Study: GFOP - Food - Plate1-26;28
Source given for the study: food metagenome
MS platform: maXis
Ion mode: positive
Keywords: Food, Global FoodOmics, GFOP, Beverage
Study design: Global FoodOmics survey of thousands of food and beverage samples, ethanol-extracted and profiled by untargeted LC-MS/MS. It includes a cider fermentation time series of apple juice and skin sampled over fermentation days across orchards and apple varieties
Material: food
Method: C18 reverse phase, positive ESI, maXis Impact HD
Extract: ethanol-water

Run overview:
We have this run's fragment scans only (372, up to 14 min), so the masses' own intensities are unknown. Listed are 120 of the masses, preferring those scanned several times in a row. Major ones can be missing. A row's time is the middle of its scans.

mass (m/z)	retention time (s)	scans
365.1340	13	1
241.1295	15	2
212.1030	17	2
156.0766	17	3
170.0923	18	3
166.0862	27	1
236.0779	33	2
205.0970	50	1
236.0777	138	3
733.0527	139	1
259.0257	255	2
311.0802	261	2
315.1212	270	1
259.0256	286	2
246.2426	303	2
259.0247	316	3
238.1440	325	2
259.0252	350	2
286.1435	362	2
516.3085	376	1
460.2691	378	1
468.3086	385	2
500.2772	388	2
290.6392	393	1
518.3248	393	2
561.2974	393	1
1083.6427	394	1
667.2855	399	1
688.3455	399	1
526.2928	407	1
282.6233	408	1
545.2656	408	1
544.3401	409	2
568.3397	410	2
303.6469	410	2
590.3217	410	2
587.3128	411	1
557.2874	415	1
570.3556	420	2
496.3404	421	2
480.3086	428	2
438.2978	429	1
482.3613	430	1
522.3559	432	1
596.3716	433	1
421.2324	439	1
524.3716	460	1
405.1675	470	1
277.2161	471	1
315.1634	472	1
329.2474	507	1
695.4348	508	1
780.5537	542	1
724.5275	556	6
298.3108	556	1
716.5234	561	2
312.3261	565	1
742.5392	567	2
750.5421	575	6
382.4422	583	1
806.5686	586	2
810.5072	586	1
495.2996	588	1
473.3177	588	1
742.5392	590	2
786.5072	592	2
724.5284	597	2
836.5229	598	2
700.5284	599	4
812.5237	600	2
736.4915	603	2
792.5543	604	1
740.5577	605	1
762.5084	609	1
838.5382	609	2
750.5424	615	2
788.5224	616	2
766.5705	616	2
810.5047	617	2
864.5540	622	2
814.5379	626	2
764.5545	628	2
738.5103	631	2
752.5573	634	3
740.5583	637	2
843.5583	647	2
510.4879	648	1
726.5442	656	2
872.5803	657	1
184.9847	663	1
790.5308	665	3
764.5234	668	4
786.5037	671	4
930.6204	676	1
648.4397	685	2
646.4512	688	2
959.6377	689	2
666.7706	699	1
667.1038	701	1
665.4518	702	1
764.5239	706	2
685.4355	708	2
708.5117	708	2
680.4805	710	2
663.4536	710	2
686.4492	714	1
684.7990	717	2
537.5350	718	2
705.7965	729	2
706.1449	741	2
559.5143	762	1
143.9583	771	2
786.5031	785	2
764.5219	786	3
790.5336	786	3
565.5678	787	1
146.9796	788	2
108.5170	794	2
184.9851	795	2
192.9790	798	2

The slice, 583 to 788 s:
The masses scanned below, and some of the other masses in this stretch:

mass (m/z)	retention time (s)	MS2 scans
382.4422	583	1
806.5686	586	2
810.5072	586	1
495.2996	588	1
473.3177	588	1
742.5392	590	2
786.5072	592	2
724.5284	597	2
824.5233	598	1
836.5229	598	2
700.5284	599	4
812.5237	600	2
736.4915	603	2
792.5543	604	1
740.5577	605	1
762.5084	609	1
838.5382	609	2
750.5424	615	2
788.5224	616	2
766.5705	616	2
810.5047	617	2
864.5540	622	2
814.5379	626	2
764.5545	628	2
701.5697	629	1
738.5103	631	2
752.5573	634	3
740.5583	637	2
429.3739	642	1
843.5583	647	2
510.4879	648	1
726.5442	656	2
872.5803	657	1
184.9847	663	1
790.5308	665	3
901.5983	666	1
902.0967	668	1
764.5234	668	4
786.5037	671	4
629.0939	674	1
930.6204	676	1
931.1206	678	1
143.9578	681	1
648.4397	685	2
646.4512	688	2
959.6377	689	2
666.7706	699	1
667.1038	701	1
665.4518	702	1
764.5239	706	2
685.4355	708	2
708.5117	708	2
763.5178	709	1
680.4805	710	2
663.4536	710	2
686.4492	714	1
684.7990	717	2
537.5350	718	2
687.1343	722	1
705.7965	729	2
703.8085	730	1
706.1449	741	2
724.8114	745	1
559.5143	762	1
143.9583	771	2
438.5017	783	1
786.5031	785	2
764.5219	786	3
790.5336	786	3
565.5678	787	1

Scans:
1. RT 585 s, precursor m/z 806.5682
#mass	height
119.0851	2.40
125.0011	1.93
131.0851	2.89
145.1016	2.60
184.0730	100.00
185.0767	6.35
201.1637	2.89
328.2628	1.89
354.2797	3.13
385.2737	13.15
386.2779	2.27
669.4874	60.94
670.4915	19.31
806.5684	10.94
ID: Fragments are those of a phosphatidylcholine. Mass fits PC 38:6, C46H80NO8P, as [M+H]+.
Fragment ions: m/z 184.0730 C5H15NO4P+; m/z 385.2737 C25H37O3+; m/z 669.4874 C45H65O4+; m/z 806.5684 C46H81NO8P+ (precursor)

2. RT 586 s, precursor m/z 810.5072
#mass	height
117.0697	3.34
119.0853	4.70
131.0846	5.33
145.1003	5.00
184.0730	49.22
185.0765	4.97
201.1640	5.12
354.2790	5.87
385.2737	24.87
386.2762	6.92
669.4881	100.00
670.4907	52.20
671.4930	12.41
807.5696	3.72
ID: Composition C47H73NO8P+; not identified further. Class: Glycerophospholipids.
Fragment ions: m/z 119.0853 C9H11+; m/z 131.0846 C10H11+; m/z 145.1003 C11H13+; m/z 184.0730 C5H15NO4P+; m/z 201.1640 C15H21+; m/z 354.2790 C24H36NO+; m/z 385.2737 C25H37O3+; m/z 669.4881 C45H65O4+ (C2H8NO4P lost)

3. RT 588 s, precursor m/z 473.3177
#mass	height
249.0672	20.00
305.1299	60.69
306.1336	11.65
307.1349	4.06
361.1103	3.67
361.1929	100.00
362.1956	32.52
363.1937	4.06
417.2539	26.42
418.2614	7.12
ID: Ion C29H46O3P+, likely [M+H]+ of C29H45O3P; structure open. Class: Benzene and substituted derivatives.
Candidates for C29H45O3P [M+H]+, with the chance of each: CC(C)(C)c1ccc(OP(C)(=O)Oc2ccc(C(C)(C)C)cc2C(C)(C)C)c(C(C)(C)C)c1: 25%; bis(2,4-ditert-butylphenyl) methyl phosphite, COP(Oc1ccc(C(C)(C)C)cc1C(C)(C)C)Oc1ccc(C(C)(C)C)cc1C(C)(C)C: 14%; Cc1cc(C(C)(C)C)c(OP(O)Oc2ccc(C(C)(C)C)cc2C(C)(C)C)c(C(C)(C)C)c1: 11%; not listed: 50%
Fragment ions: m/z 249.0672 C13H14O3P+; m/z 305.1299 C17H22O3P+ (C12H24 lost); m/z 361.1929 C21H30O3P+ (C8H16 lost); m/z 417.2539 C25H38O3P+ (C4H8 lost)

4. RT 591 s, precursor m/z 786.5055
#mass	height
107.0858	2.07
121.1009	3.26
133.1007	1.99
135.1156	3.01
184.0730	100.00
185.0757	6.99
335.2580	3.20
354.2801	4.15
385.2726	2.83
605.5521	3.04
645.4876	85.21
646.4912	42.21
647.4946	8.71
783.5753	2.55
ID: Composition C45H73NO8P+; not identified further. Class: Glycerophospholipids.
Fragment ions: m/z 184.0730 C5H15NO4P+; m/z 645.4876 C43H65O4+ (C2H8NO4P lost)

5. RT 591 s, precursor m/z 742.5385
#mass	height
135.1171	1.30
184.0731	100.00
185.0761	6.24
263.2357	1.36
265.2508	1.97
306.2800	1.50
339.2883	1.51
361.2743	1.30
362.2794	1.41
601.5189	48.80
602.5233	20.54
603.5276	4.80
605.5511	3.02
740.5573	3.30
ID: Composition C41H77NO8P+; not identified further. Class: Glycerophospholipids.
Fragment ions: m/z 184.0731 C5H15NO4P+; m/z 601.5189 C39H69O4+ (C2H8NO4P lost)

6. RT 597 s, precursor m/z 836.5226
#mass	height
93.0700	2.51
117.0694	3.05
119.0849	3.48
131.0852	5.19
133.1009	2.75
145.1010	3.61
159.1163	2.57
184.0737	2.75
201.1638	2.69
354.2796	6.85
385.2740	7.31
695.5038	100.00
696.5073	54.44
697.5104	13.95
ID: [M+H]+ of PE 44:12, C49H74NO8P (rule-based lipid annotation). Only the total of carbons and double bonds is known.
Fragment ions: m/z 131.0852 C10H11+; m/z 354.2796 C24H36NO+; m/z 385.2740 C25H37O3+; m/z 695.5038 C47H67O4+ (C2H8NO4P lost)

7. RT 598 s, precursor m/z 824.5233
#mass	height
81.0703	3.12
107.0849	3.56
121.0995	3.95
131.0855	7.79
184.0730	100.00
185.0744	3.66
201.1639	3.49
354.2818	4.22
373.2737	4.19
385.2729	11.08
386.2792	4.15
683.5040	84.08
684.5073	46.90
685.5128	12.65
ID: The ion is best explained as C48H75NO8P+.
Fragment ions: m/z 131.0855 C10H11+; m/z 184.0730 C5H15NO4P+; m/z 373.2737 C24H37O3+; m/z 385.2729 C25H37O3+; m/z 683.5040 C46H67O4+ (C2H8NO4P lost)

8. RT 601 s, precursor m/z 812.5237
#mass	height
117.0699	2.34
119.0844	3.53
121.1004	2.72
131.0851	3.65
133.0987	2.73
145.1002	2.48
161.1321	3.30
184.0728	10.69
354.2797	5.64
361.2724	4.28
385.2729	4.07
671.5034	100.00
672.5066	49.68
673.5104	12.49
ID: Composition C47H75NO8P+; not identified further. Class: Glycerophospholipids.
Fragment ions: m/z 184.0728 C5H15NO4P+; m/z 354.2797 C24H36NO+; m/z 361.2724 C23H37O3+; m/z 385.2729 C25H37O3+; m/z 671.5034 C45H67O4+ (C2H8NO4P lost)

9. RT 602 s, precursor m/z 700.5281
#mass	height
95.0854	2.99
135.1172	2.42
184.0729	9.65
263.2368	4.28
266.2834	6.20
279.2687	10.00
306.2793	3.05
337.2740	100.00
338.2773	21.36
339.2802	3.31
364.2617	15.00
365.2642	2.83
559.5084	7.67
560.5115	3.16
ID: Composition C39H75NO7P+; not identified further. Class: Glycerophospholipids.
Fragment ions: m/z 184.0729 C5H15NO4P+; m/z 263.2368 C18H31O+; m/z 266.2834 C18H36N+; m/z 279.2687 C19H35O+; m/z 337.2740 C21H37O3+; m/z 559.5084 C37H67O3+ (C2H8NO4P lost)

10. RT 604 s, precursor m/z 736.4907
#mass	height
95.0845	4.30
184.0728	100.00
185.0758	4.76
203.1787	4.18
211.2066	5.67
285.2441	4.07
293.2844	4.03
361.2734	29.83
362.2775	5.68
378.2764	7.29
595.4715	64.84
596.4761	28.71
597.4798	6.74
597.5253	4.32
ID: Composition C41H71NO8P+; not identified further.
Fragment ions: m/z 95.0845 C7H11+; m/z 184.0728 C5H15NO4P+; m/z 203.1787 C15H23+; m/z 293.2844 C20H37O+; m/z 361.2734 C23H37O3+; m/z 378.2764 C19H41NO4P+; m/z 595.4715 C39H63O4+ (C2H8NO4P lost); m/z 597.5253 C40H69O3+ (CH2NO5P lost)

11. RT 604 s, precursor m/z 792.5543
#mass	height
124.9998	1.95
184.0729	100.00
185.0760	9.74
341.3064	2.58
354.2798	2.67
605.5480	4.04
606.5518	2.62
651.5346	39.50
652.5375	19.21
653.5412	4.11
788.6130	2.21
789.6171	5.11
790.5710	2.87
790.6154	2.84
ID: Composition C45H79NO8P+; not identified further.
Fragment ions: m/z 184.0729 C5H15NO4P+; m/z 605.5480 C39H73O4+ (C6H6NO4P lost); m/z 651.5346 C43H71O4+ (C2H8NO4P lost)

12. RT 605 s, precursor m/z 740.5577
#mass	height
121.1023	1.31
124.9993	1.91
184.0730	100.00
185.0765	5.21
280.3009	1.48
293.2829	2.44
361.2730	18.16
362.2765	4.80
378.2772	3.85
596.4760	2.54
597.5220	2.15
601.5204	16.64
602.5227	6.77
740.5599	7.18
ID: [M+H]+ of PC O-34:4, C42H78NO7P (rule-based lipid annotation).
Fragment ions: m/z 184.0730 C5H15NO4P+; m/z 361.2730 C23H37O3+; m/z 601.5204 C39H69O4+ (C3H10NO3P lost); m/z 740.5599 C42H79NO7P+ (precursor)

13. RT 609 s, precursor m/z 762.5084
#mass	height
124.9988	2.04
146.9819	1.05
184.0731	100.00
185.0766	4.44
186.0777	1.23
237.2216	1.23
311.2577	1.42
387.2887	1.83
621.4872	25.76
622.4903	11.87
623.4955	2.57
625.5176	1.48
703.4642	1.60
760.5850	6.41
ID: Composition C43H73NO8P+; not identified further.
Fragment ions: m/z 184.0731 C5H15NO4P+; m/z 621.4872 C41H65O4+ (C2H8NO4P lost)

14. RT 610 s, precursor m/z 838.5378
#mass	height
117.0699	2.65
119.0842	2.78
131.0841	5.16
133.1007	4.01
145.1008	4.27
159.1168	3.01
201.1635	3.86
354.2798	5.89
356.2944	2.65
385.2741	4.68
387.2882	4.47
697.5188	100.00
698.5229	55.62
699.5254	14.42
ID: [M+H]+ of PE 44:11, C49H76NO8P (rule-based lipid annotation).
Fragment ions: m/z 133.1007 C10H13+; m/z 145.1008 C11H13+; m/z 354.2798 C24H36NO+; m/z 385.2741 C25H37O3+; m/z 387.2882 C25H39O3+; m/z 697.5188 C47H69O4+ (C2H8NO4P lost)

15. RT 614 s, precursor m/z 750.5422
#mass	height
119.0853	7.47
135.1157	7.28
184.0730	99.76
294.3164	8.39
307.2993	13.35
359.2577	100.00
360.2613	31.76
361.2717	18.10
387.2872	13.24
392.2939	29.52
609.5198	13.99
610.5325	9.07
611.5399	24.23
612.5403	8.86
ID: Composition C43H77NO7P+; not identified further.
Fragment ions: m/z 119.0853 C9H11+; m/z 135.1157 C10H15+; m/z 184.0730 C5H15NO4P+; m/z 307.2993 C21H39O+; m/z 359.2577 C23H35O3+; m/z 361.2717 C23H37O3+; m/z 387.2872 C25H39O3+; m/z 392.2939 C27H38NO+; m/z 610.5325 C37H73NO3P+ (C6H4O4 lost); m/z 611.5399 C41H71O3+ (C2H6NO4P lost)

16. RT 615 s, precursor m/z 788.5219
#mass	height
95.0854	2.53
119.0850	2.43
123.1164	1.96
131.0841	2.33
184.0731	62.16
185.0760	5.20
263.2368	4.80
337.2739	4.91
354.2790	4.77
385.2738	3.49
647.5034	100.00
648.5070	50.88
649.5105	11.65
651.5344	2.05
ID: Composition C45H75NO8P+; not identified further. Class: Glycerophospholipids.
Fragment ions: m/z 184.0731 C5H15NO4P+; m/z 263.2368 C18H31O+; m/z 337.2739 C21H37O3+; m/z 354.2790 C24H36NO+; m/z 647.5034 C43H67O4+ (C2H8NO4P lost)

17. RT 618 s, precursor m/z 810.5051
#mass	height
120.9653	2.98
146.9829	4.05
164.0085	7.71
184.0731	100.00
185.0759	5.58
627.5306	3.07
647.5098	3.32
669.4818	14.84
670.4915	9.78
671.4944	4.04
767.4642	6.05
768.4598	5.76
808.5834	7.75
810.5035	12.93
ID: Composition C45H74NNaO8P+; not identified further.
Fragment ions: m/z 146.9829 C4H4O4P+; m/z 164.0085 C2H8NNaO4P+; m/z 670.4915 C39H70NNaO4P+ (C6H4O4 lost); m/z 810.5035 C45H74NNaO8P+ (precursor)

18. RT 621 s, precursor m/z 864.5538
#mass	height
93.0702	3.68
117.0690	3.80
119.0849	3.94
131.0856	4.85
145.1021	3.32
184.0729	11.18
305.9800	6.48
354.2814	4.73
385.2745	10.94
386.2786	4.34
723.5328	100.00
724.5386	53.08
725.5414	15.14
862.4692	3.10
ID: Composition C51H79NO8P+; not identified further. Class: Glycerophospholipids.
Fragment ions: m/z 131.0856 C10H11+; m/z 184.0729 C5H15NO4P+; m/z 385.2745 C25H37O3+; m/z 723.5328 C49H71O4+ (C2H8NO4P lost)

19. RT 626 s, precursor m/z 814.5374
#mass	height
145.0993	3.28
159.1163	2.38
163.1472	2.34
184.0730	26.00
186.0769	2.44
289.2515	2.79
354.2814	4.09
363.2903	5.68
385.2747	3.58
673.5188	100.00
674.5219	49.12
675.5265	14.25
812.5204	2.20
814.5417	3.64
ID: Composition C47H77NO8P+; not identified further. Class: Glycerophospholipids.
Fragment ions: m/z 184.0730 C5H15NO4P+; m/z 673.5188 C45H69O4+ (C2H8NO4P lost); m/z 814.5417 C47H77NO8P+ (precursor)

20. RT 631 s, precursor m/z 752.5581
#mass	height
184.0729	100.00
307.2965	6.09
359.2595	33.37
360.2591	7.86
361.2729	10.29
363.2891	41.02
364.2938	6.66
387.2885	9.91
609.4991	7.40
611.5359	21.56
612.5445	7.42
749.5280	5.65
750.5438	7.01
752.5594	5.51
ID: Composition C43H79NO7P+; not identified further. Class: Glycerophospholipids.
Fragment ions: m/z 184.0729 C5H15NO4P+; m/z 359.2595 C26H33N+•; m/z 361.2729 C23H37O3+; m/z 363.2891 C23H39O3+; m/z 387.2885 C25H39O3+; m/z 609.4991 C37H70O4P+ (C6H9NO3 lost); m/z 611.5359 C41H71O3+ (C2H8NO4P lost); m/z 612.5445 C37H75NO3P+ (C6H4O4 lost); m/z 752.5594 C43H79NO7P+ (precursor)

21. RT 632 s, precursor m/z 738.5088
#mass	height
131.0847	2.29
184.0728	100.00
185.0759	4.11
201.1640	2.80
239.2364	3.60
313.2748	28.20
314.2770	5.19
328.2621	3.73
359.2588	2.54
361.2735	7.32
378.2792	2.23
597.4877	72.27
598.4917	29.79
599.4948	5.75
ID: Composition C41H73NO8P+; not identified further. Class: Glycerophospholipids.
Fragment ions: m/z 184.0728 C5H15NO4P+; m/z 313.2748 C22H35N+•; m/z 361.2735 C23H37O3+; m/z 597.4877 C39H65O4+ (C2H8NO4P lost)

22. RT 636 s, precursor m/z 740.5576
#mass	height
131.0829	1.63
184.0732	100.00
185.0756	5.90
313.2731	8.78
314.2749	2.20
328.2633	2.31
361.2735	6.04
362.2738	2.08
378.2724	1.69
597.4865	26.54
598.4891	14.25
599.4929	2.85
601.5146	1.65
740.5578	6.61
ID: Lipid: PC O-34:4 (C42H78NO7P, [M+H]+).
Fragment ions: m/z 184.0732 C5H15NO4P+; m/z 313.2731 C19H37O3+; m/z 361.2735 C23H37O3+; m/z 740.5578 C42H79NO7P+ (precursor)

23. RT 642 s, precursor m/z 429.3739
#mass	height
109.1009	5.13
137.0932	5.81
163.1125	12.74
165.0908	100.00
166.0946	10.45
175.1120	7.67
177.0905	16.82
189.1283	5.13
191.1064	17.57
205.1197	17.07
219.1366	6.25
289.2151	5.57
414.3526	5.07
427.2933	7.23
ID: Composition C29H49O2+; not identified further.
Candidates for C29H48O2 [M+H]+, with the chance of each: Cc1c(C)c2c(c(C)c1O)CCC(C)(C=CCC(C)CCCC(C)CCCC(C)C)O2: 26%; not listed: 74%
Fragment ions: m/z 109.1009 C8H13+; m/z 165.0908 C10H13O2+; m/z 175.1120 C12H15O+; m/z 177.0905 C11H13O2+; m/z 191.1064 C12H15O2+; m/z 219.1366 C14H19O2+; m/z 289.2151 C19H29O2+ (C10H20 lost)

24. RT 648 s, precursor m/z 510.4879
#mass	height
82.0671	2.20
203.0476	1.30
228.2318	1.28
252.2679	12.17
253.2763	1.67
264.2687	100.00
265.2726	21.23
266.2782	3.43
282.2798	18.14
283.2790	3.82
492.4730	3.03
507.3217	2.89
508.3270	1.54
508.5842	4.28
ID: ceramide; Cer 18:1;O2/14:0; C32H63NO3; [M+H]+. Double-bond positions are not determined.
Fragment ions: m/z 252.2679 C17H34N+; m/z 264.2687 C18H34N+

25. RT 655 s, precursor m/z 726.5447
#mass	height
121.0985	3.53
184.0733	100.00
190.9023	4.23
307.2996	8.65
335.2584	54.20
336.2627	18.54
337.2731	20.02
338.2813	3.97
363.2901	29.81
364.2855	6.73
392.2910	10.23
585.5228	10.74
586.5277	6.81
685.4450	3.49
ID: Composition C41H77NO7P+; not identified further. Class: Glycerophospholipids.
Fragment ions: m/z 184.0733 C5H15NO4P+; m/z 307.2996 C21H39O+; m/z 335.2584 C21H35O3+; m/z 337.2731 C21H37O3+; m/z 363.2901 C23H39O3+; m/z 364.2855 C22H38NO3+; m/z 392.2910 C20H43NO4P+; m/z 585.5228 C39H69O3+ (C2H8NO4P lost)

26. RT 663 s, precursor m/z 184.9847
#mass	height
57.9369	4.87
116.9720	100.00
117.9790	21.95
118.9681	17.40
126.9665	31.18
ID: Reads as inorganic or metal-containing ion.

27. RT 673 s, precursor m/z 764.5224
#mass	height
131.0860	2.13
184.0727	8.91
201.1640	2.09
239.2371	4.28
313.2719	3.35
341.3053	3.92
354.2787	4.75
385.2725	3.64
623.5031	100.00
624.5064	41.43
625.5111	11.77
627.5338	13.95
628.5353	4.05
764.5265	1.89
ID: Composition C43H75NO8P+; not identified further.
Fragment ions: m/z 184.0727 C5H15NO4P+; m/z 239.2371 C16H31O+; m/z 354.2787 C24H36NO+; m/z 623.5031 C41H67O4+ (C2H8NO4P lost); m/z 627.5338 C41H71O4+ (C2H4NO4P lost); m/z 764.5265 C43H75NO8P+ (precursor)

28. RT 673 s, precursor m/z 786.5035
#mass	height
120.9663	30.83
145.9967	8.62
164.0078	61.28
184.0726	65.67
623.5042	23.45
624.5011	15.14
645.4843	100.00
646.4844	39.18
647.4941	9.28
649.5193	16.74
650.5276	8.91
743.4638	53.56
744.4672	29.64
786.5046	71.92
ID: Composition C43H74NNaO8P+; not identified further. Class: Glycerophospholipids.
Fragment ions: m/z 145.9967 C2H6NNaO3P+; m/z 164.0078 C2H8NNaO4P+; m/z 623.5042 C41H67O4+ (C2H7NNaO4P lost); m/z 649.5193 C39H72NO4P+•; m/z 650.5276 C39H73NO4P+ (C4HNaO4 lost); m/z 743.4638 C41H69NaO8P+ (C2H5N lost); m/z 744.4672 C41H70NaO8P+•; m/z 786.5046 C43H74NNaO8P+ (precursor)

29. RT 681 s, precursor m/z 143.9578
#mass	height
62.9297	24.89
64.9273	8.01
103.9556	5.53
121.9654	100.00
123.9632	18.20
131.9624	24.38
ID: Reads as inorganic or metal-containing ion.

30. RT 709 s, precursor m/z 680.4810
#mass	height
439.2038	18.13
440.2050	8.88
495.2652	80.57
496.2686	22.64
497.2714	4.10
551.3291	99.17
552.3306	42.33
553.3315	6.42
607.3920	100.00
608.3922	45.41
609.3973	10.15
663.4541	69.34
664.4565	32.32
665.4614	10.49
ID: Likely Tris(2,4-di-tert-butylphenyl)phosphate, CC(C)(C)c1ccc(OP(=O)(Oc2ccc(C(C)(C)C)cc2C(C)(C)C)Oc2ccc(C(C)(C)C)cc2C(C)(C)C)c(C(C)(C)C)c1 (C42H63O4P, [M+NH4]+). Class: Organic phosphoric acids and derivatives.
Candidates for C42H63O4P [M+NH4]+, with the chance of each: Tris(2,4-di-tert-butylphenyl)phosphate, CC(C)(C)c1ccc(OP(=O)(Oc2ccc(C(C)(C)C)cc2C(C)(C)C)Oc2ccc(C(C)(C)C)cc2C(C)(C)C)c(C(C)(C)C)c1: 80%; not listed: 20%
Fragment ions: m/z 439.2038 C26H32O4P+; m/z 495.2652 C30H40O4P+ (C12H27N lost); m/z 551.3291 C34H48O4P+ (C8H19N lost); m/z 607.3920 C38H56O4P+ (C4H11N lost); m/z 663.4541 C42H64O4P+ (NH3 lost)

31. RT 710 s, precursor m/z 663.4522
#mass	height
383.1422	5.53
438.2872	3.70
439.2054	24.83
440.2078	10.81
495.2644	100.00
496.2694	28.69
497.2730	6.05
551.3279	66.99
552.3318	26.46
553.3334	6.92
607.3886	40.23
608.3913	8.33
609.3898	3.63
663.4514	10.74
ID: Appears at about the same time as scan 30, and the two masses fit one molecule, C42H63O4P, as [M+NH4]+ there and [M+H]+ here. C42H63O4P, seen as [M+H]+. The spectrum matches Tris(2,4-di-tert-butylphenyl)phosphate, O(c1ccc(C(C)(C)C)cc1C(C)(C)C)P(=O)(Oc1ccc(C(C)(C)C)cc1C(C)(C)C)Oc1ccc(C(C)(C)C)cc1C(C)(C)C (MSI level 2). No standard was run, so an isomer is possible. Class: Organic acids and derivatives / Organic phosphoric acids and derivatives.
Fragment ions: m/z 495.2644 C30H40O4P+ (C12H24 lost); m/z 551.3279 C34H48O4P+ (C8H16 lost); m/z 607.3886 C38H56O4P+ (C4H8 lost); m/z 663.4514 C42H64O4P+ (precursor)

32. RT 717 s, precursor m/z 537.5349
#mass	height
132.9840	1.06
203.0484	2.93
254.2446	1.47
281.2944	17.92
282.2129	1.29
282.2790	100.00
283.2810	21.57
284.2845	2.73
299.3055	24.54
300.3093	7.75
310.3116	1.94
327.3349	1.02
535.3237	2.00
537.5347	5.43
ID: [M+H]+ of C34H68N2O2; a weak lead is N-[2-(hexadecanoylamino)ethyl]hexadecanamide, CCCCCCCCCCCCCCCC(=O)NCCNC(=O)CCCCCCCCCCCCCCC or something close to it. Class: Fatty Acyls.
Fragment ions: m/z 281.2944 C18H37N2+; m/z 282.2790 C18H36NO+; m/z 299.3055 C18H39N2O+; m/z 537.5347 C34H69N2O2+ (precursor)

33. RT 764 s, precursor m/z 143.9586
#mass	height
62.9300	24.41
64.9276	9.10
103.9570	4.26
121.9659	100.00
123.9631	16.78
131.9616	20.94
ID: Reads as inorganic or metal-containing ion.

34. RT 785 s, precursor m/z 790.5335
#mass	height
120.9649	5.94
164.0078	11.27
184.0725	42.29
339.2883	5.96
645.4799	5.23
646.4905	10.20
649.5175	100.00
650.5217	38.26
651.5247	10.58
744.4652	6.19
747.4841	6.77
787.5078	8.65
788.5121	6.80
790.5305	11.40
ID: Composition C45H77NO8P+; not identified further. Class: Glycerophospholipids.
Fragment ions: m/z 184.0725 C5H15NO4P+; m/z 339.2883 C21H39O3+; m/z 649.5175 C43H69O4+ (C2H8NO4P lost); m/z 790.5305 C45H77NO8P+ (precursor)

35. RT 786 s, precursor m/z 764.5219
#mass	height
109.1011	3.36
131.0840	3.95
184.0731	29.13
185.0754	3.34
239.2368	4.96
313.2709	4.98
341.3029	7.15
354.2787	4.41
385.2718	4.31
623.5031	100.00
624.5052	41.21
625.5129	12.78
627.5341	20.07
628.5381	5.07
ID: Composition C43H75NO8P+; not identified further.
Fragment ions: m/z 184.0731 C5H15NO4P+; m/z 239.2368 C16H31O+; m/z 341.3029 C21H41O3+; m/z 354.2787 C24H36NO+; m/z 623.5031 C41H67O4+ (C2H8NO4P lost); m/z 627.5341 C41H71O4+ (C2H4NO4P lost)

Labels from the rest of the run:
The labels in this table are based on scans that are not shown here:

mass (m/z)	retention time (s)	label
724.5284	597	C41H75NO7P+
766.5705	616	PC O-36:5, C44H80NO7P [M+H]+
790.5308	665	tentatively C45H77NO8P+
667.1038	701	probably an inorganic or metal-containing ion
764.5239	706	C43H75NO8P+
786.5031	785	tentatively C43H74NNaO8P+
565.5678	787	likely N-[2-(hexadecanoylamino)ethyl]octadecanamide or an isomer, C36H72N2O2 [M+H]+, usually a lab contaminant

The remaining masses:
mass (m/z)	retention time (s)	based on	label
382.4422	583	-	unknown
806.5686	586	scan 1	PC 38:6, C46H80NO8P [M+H]+
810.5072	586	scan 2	C47H73NO8P+
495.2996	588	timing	probably [M+Na]+ of the molecule that gives 473.3177 (C29H45O3P)
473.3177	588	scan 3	probably C29H45O3P [M+H]+
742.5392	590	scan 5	C41H77NO8P+
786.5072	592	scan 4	C45H73NO8P+
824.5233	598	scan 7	C48H75NO8P+
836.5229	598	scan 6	PE 44:12, C49H74NO8P [M+H]+
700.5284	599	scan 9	C39H75NO7P+
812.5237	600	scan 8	C47H75NO8P+
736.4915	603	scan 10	C41H71NO8P+
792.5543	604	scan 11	C45H79NO8P+
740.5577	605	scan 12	PC O-34:4, C42H78NO7P [M+H]+
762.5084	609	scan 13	C43H73NO8P+
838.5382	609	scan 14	PE 44:11, C49H76NO8P [M+H]+
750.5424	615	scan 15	C43H77NO7P+
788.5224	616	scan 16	C45H75NO8P+
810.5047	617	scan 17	C45H74NNaO8P+
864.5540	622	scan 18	C51H79NO8P+
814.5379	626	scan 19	C47H77NO8P+
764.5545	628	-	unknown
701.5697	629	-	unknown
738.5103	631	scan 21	C41H73NO8P+
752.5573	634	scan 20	C43H79NO7P+
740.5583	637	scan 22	PC O-34:4, C42H78NO7P [M+H]+
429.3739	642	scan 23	C29H49O2+
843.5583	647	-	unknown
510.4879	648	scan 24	Cer 18:1;O2/14:0, C32H63NO3 [M+H]+
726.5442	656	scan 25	C41H77NO7P+
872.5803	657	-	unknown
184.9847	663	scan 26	probably an inorganic or metal-containing ion
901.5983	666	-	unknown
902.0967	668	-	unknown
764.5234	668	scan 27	C43H75NO8P+
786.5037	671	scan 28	C43H74NNaO8P+
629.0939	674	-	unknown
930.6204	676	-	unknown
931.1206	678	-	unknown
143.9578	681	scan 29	probably an inorganic or metal-containing ion
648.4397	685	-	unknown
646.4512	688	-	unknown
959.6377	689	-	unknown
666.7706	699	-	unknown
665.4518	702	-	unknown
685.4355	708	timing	probably [M+Na]+ of the molecule that gives 663.4536 (putatively Tris(2,4-di-tert-butylphenyl)phosphate), usually a lab contaminant
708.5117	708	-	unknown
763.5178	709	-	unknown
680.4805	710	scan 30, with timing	probably [M+NH4]+ of the molecule that gives 663.4536 (putatively Tris(2,4-di-tert-butylphenyl)phosphate), usually a lab contaminant
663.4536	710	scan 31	putatively Tris(2,4-di-tert-butylphenyl)phosphate, C42H63O4P [M+H]+, usually a lab contaminant
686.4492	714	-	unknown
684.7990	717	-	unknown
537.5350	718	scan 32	tentatively N-[2-(hexadecanoylamino)ethyl]hexadecanamide or an isomer, C34H68N2O2 [M+H]+, usually a lab contaminant
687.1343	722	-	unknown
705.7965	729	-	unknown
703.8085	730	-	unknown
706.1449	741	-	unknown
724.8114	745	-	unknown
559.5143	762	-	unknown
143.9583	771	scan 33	probably an inorganic or metal-containing ion
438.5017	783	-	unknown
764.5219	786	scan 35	C43H75NO8P+
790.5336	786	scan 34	C45H77NO8P+

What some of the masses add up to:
- At 588 s, 2 masses probably come from one molecule, C29H45O3P: 473.3177 [M+H]+ and 495.2996 [M+Na]+.
- At 710 s, 3 masses probably come from one molecule, putatively Tris(2,4-di-tert-butylphenyl)phosphate (C42H63O4P), usually a lab contaminant: 663.4536 [M+H]+, 685.4355 [M+Na]+ and 680.4805 [M+NH4]+.